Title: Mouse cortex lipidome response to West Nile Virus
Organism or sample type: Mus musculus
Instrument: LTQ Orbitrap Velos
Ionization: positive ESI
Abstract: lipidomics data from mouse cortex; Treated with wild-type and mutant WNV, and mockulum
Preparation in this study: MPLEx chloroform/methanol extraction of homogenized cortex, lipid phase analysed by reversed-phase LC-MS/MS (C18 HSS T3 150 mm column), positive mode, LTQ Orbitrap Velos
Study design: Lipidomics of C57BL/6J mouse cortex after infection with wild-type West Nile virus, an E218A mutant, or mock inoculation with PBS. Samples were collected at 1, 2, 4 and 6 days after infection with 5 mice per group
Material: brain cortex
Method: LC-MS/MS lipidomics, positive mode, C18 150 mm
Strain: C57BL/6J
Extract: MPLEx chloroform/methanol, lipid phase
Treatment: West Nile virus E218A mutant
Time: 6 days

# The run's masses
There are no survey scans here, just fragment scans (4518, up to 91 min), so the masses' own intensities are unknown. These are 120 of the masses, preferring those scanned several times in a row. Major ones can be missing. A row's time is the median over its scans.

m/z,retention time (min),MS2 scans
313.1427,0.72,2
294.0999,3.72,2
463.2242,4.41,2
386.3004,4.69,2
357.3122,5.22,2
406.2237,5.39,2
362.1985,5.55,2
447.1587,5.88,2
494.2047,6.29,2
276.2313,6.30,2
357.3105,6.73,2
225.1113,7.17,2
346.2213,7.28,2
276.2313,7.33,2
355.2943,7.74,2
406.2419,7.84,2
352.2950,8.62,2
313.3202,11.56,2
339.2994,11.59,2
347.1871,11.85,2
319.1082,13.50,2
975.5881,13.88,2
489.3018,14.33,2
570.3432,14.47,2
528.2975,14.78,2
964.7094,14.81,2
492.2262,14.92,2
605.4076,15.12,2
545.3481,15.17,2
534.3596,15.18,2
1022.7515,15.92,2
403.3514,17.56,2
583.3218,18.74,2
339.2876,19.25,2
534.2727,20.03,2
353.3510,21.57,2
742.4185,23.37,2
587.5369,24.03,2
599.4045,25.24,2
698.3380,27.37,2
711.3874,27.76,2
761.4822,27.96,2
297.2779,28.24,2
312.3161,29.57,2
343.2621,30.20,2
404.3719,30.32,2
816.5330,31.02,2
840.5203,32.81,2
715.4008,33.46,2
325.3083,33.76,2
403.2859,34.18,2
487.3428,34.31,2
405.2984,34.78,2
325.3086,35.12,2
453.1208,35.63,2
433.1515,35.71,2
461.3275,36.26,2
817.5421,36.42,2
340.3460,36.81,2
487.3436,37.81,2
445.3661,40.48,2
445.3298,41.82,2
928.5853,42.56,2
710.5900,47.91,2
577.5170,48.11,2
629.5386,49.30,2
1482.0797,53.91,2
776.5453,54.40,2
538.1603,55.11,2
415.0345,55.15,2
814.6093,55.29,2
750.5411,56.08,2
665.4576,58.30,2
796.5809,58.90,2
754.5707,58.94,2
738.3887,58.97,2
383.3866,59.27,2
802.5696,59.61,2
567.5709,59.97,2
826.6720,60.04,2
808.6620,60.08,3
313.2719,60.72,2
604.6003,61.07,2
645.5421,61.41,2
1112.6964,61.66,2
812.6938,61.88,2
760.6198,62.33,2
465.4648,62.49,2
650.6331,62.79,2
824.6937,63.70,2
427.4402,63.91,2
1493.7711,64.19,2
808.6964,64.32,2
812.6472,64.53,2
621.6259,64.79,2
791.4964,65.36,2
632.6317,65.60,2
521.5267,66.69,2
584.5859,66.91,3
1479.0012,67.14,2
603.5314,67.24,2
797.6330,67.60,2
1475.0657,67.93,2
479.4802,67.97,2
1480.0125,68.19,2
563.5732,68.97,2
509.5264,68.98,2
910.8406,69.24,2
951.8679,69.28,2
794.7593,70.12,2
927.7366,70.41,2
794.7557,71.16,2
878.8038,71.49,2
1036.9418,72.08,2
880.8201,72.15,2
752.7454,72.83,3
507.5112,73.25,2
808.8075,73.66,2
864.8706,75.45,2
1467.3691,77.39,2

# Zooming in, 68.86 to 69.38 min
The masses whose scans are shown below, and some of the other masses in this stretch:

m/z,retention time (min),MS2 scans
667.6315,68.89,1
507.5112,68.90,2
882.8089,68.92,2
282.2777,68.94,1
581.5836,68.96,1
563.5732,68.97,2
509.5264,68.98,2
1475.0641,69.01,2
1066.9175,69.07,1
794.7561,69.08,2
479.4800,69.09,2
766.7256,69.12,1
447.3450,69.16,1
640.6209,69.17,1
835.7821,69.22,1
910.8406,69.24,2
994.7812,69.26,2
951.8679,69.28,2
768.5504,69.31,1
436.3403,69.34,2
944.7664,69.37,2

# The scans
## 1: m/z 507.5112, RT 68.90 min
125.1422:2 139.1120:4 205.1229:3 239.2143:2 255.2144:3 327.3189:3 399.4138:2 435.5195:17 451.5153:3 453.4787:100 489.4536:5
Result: Ion formula probably C34H67O2+. A better scan would help confirm this.

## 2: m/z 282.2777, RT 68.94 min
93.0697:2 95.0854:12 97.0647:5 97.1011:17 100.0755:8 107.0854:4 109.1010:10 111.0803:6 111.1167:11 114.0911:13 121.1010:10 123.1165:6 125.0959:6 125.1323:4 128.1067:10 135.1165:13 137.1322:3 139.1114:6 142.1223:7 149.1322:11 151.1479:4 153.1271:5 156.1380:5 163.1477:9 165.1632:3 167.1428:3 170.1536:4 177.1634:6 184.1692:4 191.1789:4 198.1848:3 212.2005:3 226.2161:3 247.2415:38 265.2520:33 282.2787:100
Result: Tentatively the lipid FA 18:1 amide (C18H35NO, [M+H]+). Confidence 0.51.
Peak assignments:
  m/z 93.0697 C7H9+
  m/z 95.0854 C7H11+
  m/z 97.0647 C6H9O+
  m/z 97.1011 C7H13+
  m/z 100.0755 C5H10NO+
  m/z 107.0854 C8H11+
  m/z 109.1010 C8H13+
  m/z 111.0803 C7H11O+
  m/z 111.1167 C8H15+
  m/z 114.0911 C6H12NO+
  m/z 121.1010 C9H13+
  m/z 123.1165 C9H15+
  m/z 125.0959 C8H13O+
  m/z 125.1323 C9H17+
  m/z 128.1067 C7H14NO+
  m/z 135.1165 C10H15+
  m/z 137.1322 C10H17+
  m/z 139.1114 C9H15O+
  m/z 142.1223 C8H16NO+
  m/z 149.1322 C11H17+
  m/z 151.1479 C11H19+
  m/z 153.1271 C10H17O+
  m/z 156.1380 C9H18NO+
  m/z 165.1632 C12H21+
  m/z 167.1428 C11H19O+
  m/z 170.1536 C10H20NO+
  m/z 184.1692 C11H22NO+
  m/z 198.1848 C12H24NO+
  m/z 212.2005 C13H26NO+
  m/z 226.2161 C14H28NO+
  m/z 247.2415 C18H31+
  m/z 265.2520 C18H33O+
  m/z 282.2787 precursor

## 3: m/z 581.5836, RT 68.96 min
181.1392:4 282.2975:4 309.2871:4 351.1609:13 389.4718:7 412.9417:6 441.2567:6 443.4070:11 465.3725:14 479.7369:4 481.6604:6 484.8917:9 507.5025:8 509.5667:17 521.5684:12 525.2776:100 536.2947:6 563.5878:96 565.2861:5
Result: Ion formula probably C38H77O3+. A better scan would help confirm this.

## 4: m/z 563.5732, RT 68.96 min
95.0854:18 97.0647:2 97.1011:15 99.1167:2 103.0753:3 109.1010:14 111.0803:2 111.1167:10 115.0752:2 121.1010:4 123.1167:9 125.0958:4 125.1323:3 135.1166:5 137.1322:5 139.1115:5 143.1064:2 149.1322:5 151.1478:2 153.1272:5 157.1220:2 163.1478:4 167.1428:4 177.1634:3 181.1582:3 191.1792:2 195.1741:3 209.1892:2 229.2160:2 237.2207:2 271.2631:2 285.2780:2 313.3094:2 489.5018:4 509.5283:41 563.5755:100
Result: Ion formula probably C38H75O2+. Another ion of the same compound would help confirm this. Confidence 0.59.
Peak assignments:
  m/z 95.0854 C7H11+
  m/z 97.1011 C7H13+
  m/z 99.1167 C7H15+
  m/z 103.0753 C5H11O2+
  m/z 109.1010 C8H13+
  m/z 111.0803 C7H11O+
  m/z 111.1167 C8H15+
  m/z 115.0752 C6H11O2+
  m/z 121.1010 C9H13+
  m/z 123.1167 C9H15+
  m/z 125.0958 C8H13O+
  m/z 125.1323 C9H17+
  m/z 135.1166 C10H15+
  m/z 137.1322 C10H17+
  m/z 139.1115 C9H15O+
  m/z 149.1322 C11H17+
  m/z 151.1478 C11H19+
  m/z 153.1272 C10H17O+
  m/z 163.1478 C12H19+
  m/z 167.1428 C11H19O+
  m/z 177.1634 C13H21+
  m/z 181.1582 C12H21O+
  m/z 191.1792 C14H23+
  m/z 195.1741 C13H23O+
  m/z 209.1892 C14H25O+
  m/z 237.2207 C16H29O+
  m/z 271.2631 C17H35O2+
  m/z 285.2780 C18H37O2+
  m/z 489.5018 C34H65O+
  m/z 509.5283 C34H69O2+
  m/z 563.5755 precursor

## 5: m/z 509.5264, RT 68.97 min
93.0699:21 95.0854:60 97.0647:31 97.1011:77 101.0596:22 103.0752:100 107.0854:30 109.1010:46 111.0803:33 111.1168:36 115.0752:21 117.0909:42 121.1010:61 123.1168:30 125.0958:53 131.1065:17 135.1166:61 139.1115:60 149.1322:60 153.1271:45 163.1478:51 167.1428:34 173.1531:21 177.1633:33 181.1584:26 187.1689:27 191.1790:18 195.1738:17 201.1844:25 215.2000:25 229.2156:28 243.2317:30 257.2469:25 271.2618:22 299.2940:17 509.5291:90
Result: [M+H]+ of C34H68O2; a weak lead is Methyl Tritriacontanoate, CCCCCCCCCCCCCCCCCCCCCCCCCCCCCCCCC(=O)OC or something close to it. Confidence 0.51. Likely class: Fatty Acyls.
Peak assignments:
  m/z 93.0699 C7H9+
  m/z 95.0854 C7H11+
  m/z 97.0647 C6H9O+
  m/z 97.1011 C7H13+
  m/z 101.0596 C5H9O2+
  m/z 103.0752 C5H11O2+
  m/z 107.0854 C8H11+
  m/z 109.1010 C8H13+
  m/z 111.0803 C7H11O+
  m/z 111.1168 C8H15+
  m/z 115.0752 C6H11O2+
  m/z 117.0909 C6H13O2+
  m/z 121.1010 C9H13+
  m/z 123.1168 C9H15+
  m/z 125.0958 C8H13O+
  m/z 131.1065 C7H15O2+
  m/z 135.1166 C10H15+
  m/z 139.1115 C9H15O+
  m/z 149.1322 C11H17+
  m/z 153.1271 C10H17O+
  m/z 163.1478 C12H19+
  m/z 167.1428 C11H19O+
  m/z 173.1531 C10H21O2+
  m/z 177.1633 C13H21+
  m/z 181.1584 C12H21O+
  m/z 187.1689 C11H23O2+
  m/z 191.1790 C14H23+
  m/z 195.1738 C13H23O+
  m/z 201.1844 C12H25O2+
  m/z 215.2000 C13H27O2+
  m/z 229.2156 C14H29O2+
  m/z 243.2317 C15H31O2+
  m/z 257.2469 C16H33O2+
  m/z 271.2618 C17H35O2+
  m/z 299.2940 C19H39O2+
  m/z 509.5291 precursor
Ranked candidates for C34H68O2 [M+H]+:
  Methyl Tritriacontanoate, CCCCCCCCCCCCCCCCCCCCCCCCCCCCCCCCC(=O)OC: 14%
  decyl tetracosanoate, CCCCCCCCCCCCCCCCCCCCCCCC(=O)OCCCCCCCCCC: 8%
  octyl hexacosanoate, CCCCCCCCCCCCCCCCCCCCCCCCCC(=O)OCCCCCCCC: 6%
  other: 72%

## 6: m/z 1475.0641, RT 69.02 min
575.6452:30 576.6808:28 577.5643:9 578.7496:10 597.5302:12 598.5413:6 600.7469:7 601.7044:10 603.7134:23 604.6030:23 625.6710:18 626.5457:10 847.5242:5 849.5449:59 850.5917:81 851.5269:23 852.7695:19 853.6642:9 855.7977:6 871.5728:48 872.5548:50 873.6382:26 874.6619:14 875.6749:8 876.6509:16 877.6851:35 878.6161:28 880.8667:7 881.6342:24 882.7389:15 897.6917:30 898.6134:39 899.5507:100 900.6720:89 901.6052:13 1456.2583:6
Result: Ion formula probably C81H154NO17P2+. Much of the strong signal is not assigned to this ion.

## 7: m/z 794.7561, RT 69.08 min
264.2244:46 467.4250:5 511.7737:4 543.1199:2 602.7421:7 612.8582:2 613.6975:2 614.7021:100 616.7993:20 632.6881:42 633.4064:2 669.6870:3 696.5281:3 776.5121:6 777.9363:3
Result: Ion formula probably C50H100NO5+. A better scan would help confirm this.

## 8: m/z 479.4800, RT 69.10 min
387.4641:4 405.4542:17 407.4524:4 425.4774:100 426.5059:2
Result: Ion formula probably C32H63O2+. A better scan would help confirm this. Much of the strong signal is not assigned to this ion.

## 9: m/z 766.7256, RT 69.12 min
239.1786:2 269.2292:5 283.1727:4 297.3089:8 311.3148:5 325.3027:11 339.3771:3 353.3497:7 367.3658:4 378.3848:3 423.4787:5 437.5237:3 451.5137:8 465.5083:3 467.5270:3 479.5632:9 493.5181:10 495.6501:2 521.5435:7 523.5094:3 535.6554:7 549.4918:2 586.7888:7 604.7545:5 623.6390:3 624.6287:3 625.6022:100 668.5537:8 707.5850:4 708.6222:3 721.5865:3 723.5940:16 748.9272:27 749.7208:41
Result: Ion formula probably C48H96NO5+.

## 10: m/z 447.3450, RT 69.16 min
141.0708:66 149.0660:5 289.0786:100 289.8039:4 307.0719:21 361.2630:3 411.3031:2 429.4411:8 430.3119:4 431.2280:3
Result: Ion formula probably C28H47O4+. A better scan would help confirm this. Much of the strong signal is not assigned to this ion.

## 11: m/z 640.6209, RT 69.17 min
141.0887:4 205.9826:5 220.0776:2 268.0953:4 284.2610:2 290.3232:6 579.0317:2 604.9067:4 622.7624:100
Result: Ion formula probably C40H82NO4+. A better scan would help confirm this. Much of the strong signal is not assigned to this ion.

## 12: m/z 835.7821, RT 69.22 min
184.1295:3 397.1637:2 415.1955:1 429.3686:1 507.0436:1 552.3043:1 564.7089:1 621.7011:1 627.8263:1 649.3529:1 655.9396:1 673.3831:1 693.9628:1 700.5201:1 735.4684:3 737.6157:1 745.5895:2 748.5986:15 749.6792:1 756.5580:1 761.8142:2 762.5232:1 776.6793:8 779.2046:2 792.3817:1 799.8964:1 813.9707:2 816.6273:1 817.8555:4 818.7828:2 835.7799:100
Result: Ion formula probably C52H103N2O5+. Another ion of the same compound would help confirm this.

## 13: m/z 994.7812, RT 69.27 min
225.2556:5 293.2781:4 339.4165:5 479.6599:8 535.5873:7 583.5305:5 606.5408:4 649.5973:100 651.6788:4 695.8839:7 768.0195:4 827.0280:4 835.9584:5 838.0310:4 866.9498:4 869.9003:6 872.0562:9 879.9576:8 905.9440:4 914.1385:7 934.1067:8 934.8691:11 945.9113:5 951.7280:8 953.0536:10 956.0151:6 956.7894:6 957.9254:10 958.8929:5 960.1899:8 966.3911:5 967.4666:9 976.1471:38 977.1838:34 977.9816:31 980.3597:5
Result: Ion formula probably C65H104NO6+.

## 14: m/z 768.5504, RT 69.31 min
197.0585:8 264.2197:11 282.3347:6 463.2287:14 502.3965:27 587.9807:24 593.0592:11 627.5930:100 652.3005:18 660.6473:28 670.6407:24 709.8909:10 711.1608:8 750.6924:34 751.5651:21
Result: Ion formula probably C43H79NO8P+.

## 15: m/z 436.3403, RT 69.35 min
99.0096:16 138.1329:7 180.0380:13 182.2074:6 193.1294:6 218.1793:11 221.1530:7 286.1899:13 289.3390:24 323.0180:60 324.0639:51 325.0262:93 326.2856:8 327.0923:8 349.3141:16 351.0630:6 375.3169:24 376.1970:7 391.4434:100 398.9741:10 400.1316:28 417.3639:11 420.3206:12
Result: Ion formula probably C26H46NO4+. A better scan would help confirm this.

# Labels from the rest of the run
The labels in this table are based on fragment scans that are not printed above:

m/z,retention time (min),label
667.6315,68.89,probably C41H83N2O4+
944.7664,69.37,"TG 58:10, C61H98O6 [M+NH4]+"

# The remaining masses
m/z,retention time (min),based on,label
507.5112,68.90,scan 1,tentatively C34H67O2+
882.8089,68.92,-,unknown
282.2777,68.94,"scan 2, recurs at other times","tentatively FA 18:1 amide, C18H35NO [M+H]+, usually a lab contaminant (perhaps background, or a peak's tail)"
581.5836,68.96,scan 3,tentatively C38H77O3+
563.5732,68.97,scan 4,tentatively C38H75O2+
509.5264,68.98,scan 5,"tentatively Methyl Tritriacontanoate or an isomer, C34H68O2 [M+H]+"
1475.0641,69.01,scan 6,tentatively C81H154NO17P2+ (the spectrum may be mixed)
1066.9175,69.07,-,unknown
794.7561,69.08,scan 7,tentatively C50H100NO5+
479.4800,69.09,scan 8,tentatively C32H63O2+ (the spectrum may be mixed)
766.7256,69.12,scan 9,tentatively C48H96NO5+
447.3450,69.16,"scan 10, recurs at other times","tentatively C28H47O4+ (the spectrum may be mixed) (perhaps background, or a peak's tail)"
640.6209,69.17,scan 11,tentatively C40H82NO4+ (the spectrum may be mixed)
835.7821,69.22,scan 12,tentatively C52H103N2O5+
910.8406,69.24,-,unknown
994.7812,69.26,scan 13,tentatively C65H104NO6+
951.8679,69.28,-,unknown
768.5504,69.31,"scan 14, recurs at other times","tentatively C43H79NO8P+ (perhaps background, or a peak's tail)"
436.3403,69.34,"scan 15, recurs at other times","tentatively C26H46NO4+ (perhaps background, or a peak's tail)"